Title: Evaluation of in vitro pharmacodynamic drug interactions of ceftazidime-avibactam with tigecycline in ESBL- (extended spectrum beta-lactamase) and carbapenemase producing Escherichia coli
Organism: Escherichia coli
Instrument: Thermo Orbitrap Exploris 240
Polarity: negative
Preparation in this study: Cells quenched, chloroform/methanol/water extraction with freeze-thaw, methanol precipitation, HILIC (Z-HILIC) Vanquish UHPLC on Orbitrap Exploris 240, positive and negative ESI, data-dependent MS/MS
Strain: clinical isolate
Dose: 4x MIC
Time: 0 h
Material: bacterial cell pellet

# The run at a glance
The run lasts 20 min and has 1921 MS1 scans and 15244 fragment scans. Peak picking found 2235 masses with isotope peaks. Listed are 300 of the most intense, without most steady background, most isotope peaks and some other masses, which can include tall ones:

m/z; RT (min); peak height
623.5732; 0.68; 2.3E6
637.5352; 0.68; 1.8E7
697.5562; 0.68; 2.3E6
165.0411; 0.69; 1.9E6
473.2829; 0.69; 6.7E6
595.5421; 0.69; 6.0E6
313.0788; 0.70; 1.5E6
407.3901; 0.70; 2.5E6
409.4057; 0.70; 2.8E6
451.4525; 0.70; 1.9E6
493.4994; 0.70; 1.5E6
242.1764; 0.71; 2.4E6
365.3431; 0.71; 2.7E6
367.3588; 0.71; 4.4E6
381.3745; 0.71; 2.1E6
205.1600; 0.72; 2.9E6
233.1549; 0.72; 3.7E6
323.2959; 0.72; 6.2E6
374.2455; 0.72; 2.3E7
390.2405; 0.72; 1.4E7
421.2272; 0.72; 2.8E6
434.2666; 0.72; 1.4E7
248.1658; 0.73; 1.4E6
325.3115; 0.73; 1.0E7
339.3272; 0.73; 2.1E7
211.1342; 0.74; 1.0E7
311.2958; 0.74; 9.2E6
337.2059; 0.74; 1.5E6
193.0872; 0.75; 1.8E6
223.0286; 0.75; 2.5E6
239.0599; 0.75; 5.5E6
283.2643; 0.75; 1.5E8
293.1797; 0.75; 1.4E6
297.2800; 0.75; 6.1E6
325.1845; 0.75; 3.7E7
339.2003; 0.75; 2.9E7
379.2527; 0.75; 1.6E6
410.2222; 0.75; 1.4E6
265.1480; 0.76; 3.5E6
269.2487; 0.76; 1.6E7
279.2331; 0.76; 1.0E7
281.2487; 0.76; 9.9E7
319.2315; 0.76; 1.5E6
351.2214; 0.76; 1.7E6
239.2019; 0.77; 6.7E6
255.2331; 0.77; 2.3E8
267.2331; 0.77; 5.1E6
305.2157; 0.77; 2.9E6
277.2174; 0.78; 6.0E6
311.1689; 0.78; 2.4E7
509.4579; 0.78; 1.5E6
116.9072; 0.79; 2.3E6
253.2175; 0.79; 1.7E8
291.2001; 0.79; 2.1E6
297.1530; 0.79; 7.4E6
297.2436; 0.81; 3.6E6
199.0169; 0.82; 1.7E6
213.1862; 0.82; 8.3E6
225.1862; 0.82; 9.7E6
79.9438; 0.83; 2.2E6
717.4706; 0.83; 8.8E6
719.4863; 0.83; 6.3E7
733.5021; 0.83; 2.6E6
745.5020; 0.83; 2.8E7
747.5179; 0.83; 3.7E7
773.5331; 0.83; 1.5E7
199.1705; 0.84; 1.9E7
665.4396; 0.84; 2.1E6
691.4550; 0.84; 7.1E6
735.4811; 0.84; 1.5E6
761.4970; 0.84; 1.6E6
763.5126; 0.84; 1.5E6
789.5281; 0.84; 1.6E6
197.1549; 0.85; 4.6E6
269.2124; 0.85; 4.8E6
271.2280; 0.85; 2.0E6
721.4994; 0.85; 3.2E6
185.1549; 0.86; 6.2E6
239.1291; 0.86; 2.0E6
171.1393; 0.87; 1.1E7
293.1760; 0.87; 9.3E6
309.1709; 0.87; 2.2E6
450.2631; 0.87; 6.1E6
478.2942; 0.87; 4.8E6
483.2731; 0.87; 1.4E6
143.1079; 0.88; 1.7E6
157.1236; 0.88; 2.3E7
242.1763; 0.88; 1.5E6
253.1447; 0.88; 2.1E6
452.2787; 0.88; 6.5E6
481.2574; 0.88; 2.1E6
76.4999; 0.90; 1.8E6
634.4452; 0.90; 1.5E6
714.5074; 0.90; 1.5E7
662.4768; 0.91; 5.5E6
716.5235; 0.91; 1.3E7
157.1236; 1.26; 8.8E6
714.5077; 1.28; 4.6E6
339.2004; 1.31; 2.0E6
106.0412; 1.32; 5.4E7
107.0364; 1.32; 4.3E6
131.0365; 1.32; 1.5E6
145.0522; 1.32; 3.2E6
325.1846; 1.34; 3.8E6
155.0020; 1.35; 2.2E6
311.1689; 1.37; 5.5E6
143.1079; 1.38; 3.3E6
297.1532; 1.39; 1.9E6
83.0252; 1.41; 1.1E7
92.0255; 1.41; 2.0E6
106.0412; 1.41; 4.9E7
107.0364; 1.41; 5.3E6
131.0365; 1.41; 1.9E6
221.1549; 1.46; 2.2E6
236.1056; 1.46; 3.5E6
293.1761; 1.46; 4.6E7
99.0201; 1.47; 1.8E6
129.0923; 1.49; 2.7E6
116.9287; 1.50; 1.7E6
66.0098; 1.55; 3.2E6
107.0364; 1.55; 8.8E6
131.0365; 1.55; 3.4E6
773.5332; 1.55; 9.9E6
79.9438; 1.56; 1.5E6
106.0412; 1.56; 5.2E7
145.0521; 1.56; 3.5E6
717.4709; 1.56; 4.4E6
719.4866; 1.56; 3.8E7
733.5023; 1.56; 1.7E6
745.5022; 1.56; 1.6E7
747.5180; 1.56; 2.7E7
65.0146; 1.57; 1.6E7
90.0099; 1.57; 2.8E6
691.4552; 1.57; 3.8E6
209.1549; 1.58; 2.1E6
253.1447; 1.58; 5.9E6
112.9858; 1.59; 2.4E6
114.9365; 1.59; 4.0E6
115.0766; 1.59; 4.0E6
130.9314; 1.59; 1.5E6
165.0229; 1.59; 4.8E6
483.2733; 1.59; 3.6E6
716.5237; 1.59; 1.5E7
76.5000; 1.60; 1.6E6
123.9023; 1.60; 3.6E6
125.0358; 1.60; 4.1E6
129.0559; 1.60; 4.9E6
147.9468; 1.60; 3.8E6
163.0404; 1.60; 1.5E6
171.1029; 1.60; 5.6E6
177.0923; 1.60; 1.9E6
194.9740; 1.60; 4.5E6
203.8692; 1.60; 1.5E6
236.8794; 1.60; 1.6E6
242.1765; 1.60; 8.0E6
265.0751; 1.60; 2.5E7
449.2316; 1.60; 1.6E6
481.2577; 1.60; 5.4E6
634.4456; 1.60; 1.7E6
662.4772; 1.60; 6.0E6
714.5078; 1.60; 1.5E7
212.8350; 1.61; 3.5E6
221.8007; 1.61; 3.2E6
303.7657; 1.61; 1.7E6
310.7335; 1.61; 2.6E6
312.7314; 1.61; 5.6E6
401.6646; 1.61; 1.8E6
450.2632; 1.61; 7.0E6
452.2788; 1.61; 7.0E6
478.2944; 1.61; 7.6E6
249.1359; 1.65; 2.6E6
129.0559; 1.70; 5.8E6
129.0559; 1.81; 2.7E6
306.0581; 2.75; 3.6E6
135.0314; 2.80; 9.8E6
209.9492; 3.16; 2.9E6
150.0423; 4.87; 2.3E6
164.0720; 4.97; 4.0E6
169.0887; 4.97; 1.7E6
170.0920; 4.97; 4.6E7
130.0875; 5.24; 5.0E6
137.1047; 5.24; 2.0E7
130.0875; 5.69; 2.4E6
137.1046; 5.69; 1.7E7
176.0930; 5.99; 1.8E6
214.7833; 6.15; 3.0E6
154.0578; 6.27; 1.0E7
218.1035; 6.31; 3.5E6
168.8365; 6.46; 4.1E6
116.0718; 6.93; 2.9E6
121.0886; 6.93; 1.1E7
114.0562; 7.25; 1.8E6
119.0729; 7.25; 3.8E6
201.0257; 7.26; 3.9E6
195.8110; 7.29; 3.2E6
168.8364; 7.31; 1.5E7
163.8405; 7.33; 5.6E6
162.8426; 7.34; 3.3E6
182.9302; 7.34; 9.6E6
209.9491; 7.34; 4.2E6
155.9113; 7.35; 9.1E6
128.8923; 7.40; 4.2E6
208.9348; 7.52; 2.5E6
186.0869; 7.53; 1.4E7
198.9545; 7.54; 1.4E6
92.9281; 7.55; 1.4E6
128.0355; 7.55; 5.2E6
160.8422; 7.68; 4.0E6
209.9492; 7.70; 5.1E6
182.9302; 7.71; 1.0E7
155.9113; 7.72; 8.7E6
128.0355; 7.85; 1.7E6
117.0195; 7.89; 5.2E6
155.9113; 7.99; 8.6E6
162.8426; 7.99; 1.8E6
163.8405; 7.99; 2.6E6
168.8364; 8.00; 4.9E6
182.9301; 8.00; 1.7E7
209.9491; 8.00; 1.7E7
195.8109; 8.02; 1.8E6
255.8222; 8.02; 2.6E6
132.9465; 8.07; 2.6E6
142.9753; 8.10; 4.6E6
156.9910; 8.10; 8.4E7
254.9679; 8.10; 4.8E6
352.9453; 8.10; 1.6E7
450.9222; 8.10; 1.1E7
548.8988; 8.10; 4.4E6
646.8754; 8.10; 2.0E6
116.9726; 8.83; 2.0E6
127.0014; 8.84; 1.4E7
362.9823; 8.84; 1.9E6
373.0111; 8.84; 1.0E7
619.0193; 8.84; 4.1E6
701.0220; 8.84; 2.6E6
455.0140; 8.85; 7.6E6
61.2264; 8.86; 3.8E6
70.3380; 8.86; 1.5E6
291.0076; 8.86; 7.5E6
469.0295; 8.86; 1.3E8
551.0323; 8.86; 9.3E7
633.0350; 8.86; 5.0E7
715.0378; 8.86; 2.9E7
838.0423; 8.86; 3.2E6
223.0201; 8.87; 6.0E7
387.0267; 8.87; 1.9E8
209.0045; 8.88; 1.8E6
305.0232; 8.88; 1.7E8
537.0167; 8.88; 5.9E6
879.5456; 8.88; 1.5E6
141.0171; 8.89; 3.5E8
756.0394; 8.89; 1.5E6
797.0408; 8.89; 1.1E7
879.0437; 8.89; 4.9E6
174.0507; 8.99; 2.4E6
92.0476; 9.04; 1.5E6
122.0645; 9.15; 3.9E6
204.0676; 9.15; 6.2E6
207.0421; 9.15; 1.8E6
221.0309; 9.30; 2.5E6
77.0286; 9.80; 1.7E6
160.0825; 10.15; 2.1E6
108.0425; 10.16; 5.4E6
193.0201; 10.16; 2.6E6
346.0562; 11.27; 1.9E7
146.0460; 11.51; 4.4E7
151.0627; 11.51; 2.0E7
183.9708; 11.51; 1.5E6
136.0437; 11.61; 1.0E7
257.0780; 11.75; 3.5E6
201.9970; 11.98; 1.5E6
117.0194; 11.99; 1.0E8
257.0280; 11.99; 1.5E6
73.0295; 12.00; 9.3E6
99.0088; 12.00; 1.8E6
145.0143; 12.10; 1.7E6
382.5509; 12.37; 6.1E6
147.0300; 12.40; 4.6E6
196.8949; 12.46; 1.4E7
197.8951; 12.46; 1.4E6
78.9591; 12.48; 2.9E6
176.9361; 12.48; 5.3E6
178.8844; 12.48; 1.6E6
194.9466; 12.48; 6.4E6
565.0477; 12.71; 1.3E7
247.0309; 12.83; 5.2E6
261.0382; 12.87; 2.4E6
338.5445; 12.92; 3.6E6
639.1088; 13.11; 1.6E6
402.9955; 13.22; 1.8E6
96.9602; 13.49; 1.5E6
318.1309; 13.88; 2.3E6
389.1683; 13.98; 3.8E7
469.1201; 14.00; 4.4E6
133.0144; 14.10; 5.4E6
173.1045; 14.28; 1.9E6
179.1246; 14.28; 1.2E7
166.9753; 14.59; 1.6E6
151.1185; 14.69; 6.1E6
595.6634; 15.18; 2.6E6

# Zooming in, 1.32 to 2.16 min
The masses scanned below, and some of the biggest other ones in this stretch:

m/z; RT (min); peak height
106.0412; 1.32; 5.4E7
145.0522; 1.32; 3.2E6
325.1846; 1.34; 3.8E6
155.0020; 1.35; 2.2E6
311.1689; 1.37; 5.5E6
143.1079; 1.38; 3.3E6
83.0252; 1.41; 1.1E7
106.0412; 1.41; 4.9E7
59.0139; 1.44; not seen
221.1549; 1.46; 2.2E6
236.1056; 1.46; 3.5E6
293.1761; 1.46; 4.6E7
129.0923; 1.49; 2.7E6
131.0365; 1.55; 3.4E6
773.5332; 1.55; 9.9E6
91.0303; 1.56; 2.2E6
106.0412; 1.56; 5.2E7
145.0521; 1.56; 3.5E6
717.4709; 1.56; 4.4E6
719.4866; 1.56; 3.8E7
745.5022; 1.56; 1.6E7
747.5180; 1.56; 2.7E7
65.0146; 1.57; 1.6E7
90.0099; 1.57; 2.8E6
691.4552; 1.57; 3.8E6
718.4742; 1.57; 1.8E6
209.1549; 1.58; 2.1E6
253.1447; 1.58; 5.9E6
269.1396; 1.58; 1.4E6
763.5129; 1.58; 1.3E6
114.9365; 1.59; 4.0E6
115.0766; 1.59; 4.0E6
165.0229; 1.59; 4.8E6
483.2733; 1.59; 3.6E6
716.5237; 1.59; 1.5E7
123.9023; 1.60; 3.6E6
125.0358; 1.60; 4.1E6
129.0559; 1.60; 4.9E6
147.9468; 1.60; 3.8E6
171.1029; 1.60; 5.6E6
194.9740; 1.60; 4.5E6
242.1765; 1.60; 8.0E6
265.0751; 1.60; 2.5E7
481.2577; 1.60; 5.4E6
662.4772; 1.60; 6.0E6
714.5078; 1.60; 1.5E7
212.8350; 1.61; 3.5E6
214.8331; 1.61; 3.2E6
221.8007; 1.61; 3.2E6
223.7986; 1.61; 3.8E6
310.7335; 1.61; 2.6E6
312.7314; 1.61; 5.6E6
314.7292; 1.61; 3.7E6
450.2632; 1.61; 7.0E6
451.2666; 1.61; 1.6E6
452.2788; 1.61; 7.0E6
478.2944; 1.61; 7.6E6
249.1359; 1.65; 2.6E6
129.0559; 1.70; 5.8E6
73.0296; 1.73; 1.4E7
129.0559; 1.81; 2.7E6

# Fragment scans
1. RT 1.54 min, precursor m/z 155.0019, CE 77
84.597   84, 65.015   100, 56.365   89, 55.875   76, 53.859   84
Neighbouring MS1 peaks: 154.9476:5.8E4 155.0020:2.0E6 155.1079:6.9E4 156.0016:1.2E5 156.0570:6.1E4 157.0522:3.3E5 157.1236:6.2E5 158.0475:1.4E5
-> Ion formula probably C3H7O5S-. A better scan would help confirm this.

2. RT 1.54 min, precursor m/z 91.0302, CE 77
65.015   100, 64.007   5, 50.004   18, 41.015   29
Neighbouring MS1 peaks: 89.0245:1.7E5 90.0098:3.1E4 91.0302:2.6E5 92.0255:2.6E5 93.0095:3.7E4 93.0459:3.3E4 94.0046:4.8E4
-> Assigned product ions: 65.015 C3HN2-, 50.004 C3N-. Likely formula C5H4N2 ([M-H]-, ion C5H3N2-).

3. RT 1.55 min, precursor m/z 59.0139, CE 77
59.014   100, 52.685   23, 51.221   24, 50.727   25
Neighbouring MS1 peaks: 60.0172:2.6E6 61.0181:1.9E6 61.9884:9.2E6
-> Composition C2H3O2-; not identified further. A better scan would help confirm this.

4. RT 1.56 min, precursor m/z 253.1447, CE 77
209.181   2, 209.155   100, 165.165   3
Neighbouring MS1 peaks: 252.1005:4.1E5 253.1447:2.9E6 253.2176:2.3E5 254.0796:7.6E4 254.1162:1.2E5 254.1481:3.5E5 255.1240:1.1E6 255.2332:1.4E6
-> Mass differences fit CO2 to 209.155. [M-H]- of C14H22O4; probably C=C1C(=O)OC(CCCCCCCC)C1C(=O)O or a near isomer.
Candidates for C14H22O4 [M-H]-, with the chance of each:
  C=C1C(=O)OC(CCCCCCCC)C1C(=O)O: 41%
  other: 59%

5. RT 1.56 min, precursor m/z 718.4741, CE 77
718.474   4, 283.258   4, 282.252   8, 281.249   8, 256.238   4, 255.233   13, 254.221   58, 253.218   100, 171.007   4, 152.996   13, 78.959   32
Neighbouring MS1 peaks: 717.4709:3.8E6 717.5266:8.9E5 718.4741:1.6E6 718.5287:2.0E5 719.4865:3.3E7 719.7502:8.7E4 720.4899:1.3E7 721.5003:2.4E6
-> Ion formula probably C38H70O10P-.

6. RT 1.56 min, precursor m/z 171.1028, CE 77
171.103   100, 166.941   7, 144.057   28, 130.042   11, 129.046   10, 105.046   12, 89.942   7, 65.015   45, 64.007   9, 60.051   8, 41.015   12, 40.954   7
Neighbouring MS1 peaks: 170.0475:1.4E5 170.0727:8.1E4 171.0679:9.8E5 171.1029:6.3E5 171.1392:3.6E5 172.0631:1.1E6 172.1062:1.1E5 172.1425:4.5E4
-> Composition C9H15O3-; not identified further. A better scan would help confirm this. The spectrum may be mixed.

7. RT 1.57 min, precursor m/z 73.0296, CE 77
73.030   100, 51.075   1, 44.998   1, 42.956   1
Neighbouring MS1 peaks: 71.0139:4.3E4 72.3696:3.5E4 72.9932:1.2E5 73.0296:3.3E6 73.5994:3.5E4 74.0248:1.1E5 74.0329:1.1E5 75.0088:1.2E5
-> Mass differences fit C2H4 to 44.998. Composition C3H5O2-; not identified further.

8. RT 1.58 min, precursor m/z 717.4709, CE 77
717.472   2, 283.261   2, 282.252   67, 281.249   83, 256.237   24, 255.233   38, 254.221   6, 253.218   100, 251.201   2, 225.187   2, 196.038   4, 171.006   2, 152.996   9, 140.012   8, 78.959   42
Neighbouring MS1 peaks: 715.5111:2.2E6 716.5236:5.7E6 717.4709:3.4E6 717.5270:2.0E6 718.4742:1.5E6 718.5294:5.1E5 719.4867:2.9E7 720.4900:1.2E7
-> Assigned ions: 281.249 C18H33O2-, 255.233 C16H31O2-, 253.218 C16H29O2-, 152.996 C3H6O5P-, 78.959 O3P-. [M-H]- of PG 16:1_16:1, C38H71O10P (rule-based lipid annotation).

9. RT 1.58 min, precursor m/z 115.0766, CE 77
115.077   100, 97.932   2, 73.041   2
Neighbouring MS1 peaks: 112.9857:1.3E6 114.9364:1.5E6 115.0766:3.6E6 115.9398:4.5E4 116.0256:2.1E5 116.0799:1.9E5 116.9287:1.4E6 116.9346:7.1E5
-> Likely formula C6H12O2 ([M-H]-, ion C6H11O2-).

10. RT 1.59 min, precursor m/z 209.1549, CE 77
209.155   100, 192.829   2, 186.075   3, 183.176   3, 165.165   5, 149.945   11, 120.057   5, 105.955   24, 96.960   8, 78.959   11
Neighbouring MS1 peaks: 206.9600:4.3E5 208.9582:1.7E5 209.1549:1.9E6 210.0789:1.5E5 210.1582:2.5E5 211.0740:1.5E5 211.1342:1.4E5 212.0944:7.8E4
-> Comes out with scan 4, which has this ion among its fragments, so it may be a piece broken off in the ion source. Without that clue: Mass differences fit CO2 to 165.165. Composition C13H21O2-; not identified further. May be an in-source fragment.

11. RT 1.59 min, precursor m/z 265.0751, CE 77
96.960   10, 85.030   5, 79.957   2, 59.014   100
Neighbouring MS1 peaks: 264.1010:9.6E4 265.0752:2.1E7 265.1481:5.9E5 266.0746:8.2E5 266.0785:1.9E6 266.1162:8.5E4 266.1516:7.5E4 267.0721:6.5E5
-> Likely formula C10H18O6S ([M-H]-, ion C10H17O6S-). A better scan would help confirm this.

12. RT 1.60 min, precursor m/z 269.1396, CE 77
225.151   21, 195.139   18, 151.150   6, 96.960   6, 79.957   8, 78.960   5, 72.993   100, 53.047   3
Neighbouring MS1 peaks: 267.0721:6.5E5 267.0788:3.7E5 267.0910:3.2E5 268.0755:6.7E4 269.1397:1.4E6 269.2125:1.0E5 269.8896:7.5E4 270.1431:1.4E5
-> Mass differences fit CO2 to 225.151, C2H2O3 to 195.139. Fragment formulas: 225.151 C13H21O3-, 195.139 C12H19O2-, 72.993 C2HO3-. Tentatively O=C(O)C(O)C(C(=O)O)C12CCCCC1CCCC2 (C14H22O5, [M-H]-).
Candidates for C14H22O5 [M-H]-, with the chance of each:
  O=C(O)C(O)C(C(=O)O)C12CCCCC1CCCC2: 50%
  O=C(O)C(O)C(C(=O)O)C1CCCC2CCCCC21: 5%
  other: 45%

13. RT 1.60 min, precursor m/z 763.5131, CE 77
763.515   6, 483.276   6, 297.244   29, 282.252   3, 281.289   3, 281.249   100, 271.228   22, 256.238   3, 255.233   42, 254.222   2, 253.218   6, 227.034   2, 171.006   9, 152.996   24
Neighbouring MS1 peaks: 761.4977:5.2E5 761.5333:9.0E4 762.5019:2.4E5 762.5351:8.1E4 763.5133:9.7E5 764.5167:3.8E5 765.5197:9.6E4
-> Assigned ions: 281.249 C18H33O2-, 255.233 C16H31O2-. Ion formula probably C40H76O11P-.

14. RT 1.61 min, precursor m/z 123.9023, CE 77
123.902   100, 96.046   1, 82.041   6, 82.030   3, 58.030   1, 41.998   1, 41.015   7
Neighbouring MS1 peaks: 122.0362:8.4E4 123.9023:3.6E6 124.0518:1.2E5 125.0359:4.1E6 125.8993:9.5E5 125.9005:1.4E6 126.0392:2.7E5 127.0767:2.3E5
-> Unknown.

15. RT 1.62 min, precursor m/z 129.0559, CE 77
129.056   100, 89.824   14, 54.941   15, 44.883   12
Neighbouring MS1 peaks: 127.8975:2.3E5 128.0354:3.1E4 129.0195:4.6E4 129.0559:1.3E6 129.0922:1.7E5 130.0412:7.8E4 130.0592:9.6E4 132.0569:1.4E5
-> Composition C6H9O3-; not identified further. A better scan would help confirm this.

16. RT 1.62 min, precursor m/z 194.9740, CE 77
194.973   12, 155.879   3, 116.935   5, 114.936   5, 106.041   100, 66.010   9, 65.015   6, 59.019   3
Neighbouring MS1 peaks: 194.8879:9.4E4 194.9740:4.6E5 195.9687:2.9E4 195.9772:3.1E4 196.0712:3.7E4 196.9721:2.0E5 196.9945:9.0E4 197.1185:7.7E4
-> Reads as inorganic or metal-containing ion. A better scan would help confirm this.

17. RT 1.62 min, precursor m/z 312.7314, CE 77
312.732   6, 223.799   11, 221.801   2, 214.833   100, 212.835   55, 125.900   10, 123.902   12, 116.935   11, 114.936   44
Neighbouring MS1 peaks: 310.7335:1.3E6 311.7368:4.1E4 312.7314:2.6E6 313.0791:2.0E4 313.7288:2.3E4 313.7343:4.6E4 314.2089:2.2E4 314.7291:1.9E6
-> Reads as inorganic or metal-containing ion.

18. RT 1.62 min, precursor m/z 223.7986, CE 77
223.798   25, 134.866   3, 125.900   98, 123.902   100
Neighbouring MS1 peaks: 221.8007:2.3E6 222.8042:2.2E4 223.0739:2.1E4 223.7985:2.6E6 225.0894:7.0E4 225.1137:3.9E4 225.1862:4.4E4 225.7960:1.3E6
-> Reads as inorganic or metal-containing ion. A better scan would help confirm this.

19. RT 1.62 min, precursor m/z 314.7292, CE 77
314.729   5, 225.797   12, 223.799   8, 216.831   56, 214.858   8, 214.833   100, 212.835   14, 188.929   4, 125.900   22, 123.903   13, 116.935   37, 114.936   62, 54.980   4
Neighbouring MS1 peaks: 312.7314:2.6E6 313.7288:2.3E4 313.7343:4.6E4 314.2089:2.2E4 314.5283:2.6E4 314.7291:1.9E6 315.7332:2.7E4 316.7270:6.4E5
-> Reads as inorganic or metal-containing ion.

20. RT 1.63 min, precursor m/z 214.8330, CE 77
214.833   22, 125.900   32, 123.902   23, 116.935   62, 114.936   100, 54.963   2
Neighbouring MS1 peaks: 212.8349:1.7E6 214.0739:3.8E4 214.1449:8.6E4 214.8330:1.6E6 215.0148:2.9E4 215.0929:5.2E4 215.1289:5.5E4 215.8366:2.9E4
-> Reads as inorganic or metal-containing ion.

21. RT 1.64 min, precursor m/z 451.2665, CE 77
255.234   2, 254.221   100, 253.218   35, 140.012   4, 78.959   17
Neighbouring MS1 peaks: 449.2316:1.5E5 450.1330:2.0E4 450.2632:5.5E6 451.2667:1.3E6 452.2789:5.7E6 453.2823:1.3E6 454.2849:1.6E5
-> Composition C21H41NO7P-; not identified further. What was isolated is the M+1 isotope of that ion.

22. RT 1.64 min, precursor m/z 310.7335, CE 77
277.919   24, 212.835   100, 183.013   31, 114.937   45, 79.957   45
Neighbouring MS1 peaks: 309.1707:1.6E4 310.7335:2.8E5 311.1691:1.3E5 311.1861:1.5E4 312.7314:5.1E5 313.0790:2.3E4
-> Reads as inorganic or metal-containing ion.

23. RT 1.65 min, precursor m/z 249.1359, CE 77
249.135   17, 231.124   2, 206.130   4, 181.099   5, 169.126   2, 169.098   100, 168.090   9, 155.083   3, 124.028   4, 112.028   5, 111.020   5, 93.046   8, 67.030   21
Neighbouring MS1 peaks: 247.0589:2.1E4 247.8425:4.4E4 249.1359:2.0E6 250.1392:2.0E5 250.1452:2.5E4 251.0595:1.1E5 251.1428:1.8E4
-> Peaks explained: 169.098 C8H13N2O2-, 111.020 C4H3N2O2-, 93.046 C5H5N2-, 67.030 C3H3N2-. [M-H]- of C12H18N4O2; a weak lead is Cyclo(histidyl-leucyl), CC(C)CC1NC(=O)C(Cc2cnc[nH]2)NC1=O or something close to it. Class: Carboxylic acids and derivatives.

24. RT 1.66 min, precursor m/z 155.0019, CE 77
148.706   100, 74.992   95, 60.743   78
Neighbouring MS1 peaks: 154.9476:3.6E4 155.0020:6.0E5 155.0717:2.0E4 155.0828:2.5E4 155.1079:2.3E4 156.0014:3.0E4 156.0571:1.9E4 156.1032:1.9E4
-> Ion formula probably C3H7O5S-. A better scan would help confirm this.

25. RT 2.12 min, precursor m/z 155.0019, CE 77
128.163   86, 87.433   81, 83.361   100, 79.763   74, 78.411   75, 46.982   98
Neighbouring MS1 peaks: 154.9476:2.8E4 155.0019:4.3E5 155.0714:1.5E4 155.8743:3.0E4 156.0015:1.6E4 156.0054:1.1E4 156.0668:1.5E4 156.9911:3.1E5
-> Ion formula probably C3H7O5S-. A better scan would help confirm this. Some main peaks are unassigned, so the spectrum may be mixed.

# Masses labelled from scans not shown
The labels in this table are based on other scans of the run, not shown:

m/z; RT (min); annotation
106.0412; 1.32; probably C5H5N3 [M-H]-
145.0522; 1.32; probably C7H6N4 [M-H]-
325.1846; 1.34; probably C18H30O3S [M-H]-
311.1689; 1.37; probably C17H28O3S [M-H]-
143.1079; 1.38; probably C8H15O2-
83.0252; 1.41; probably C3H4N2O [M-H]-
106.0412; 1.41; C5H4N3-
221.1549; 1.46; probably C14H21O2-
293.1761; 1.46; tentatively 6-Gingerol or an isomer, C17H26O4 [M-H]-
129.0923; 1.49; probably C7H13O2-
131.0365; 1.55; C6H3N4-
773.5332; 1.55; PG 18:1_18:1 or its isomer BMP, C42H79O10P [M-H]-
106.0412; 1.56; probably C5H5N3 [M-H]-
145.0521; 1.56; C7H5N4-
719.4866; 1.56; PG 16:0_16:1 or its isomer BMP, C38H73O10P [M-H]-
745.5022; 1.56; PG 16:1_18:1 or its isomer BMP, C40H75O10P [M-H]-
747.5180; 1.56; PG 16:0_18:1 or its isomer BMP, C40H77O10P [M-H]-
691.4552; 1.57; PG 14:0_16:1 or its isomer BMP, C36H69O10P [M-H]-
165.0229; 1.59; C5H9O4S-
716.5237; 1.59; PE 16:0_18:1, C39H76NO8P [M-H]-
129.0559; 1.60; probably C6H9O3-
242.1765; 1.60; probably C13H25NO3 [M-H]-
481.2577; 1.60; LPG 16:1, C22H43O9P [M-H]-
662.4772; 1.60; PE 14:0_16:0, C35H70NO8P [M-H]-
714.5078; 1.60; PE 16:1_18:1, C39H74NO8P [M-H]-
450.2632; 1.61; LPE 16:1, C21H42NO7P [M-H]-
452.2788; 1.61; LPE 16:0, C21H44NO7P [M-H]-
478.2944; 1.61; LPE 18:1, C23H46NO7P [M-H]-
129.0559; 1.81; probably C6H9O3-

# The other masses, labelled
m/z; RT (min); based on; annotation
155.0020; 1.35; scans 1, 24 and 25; tentatively C3H7O5S-
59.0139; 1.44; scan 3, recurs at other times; probably C2H3O2- (not in the survey scan, so doubtful) (perhaps background, or a peak's tail)
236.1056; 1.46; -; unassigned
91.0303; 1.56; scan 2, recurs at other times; probably C5H4N2 [M-H]- (perhaps background, or a peak's tail)
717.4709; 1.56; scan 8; PG 16:1_16:1 or its isomer BMP, C38H71O10P [M-H]-
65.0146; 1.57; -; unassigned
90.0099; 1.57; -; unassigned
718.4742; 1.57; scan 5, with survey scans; probably an isotope peak of 717.4709
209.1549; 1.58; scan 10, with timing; C13H21O2-, probably an in-source fragment of the molecule that gives 253.1447 (likely C=C1C(=O)OC(CCCCCCCC)C1C(=O)O or an isomer)
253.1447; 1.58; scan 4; likely C=C1C(=O)OC(CCCCCCCC)C1C(=O)O or an isomer, C14H22O4 [M-H]-
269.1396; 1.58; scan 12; tentatively O=C(O)C(O)C(C(=O)O)C12CCCCC1CCCC2, C14H22O5 [M-H]-
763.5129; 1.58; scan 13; tentatively C40H76O11P-
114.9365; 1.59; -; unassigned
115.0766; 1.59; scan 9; probably C6H12O2 [M-H]-
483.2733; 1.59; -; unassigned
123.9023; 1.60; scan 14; unassigned
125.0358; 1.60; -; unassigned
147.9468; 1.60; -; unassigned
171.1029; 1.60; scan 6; probably C9H15O3- (the spectrum may be mixed)
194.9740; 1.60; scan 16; probably an inorganic or metal-containing ion
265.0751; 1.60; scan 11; probably C10H18O6S [M-H]-
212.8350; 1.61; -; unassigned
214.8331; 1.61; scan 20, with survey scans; probably an isotope peak of 212.8350
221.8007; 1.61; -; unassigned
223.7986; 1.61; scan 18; probably an inorganic or metal-containing ion
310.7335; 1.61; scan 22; probably an inorganic or metal-containing ion
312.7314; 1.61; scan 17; probably an inorganic or metal-containing ion
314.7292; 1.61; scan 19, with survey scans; probably an isotope peak of 312.7314
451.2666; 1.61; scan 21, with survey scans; probably an isotope peak of 450.2632
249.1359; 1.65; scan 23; tentatively Cyclo(histidyl-leucyl) or an isomer, C12H18N4O2 [M-H]-
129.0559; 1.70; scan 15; probably C6H9O3-
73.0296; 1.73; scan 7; probably C3H5O2-

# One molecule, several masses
- At 1.58 min, 2 masses probably come from one molecule, likely C=C1C(=O)OC(CCCCCCCC)C1C(=O)O or an isomer (C14H22O4): 253.1447 [M-H]- and 209.1549 fragment.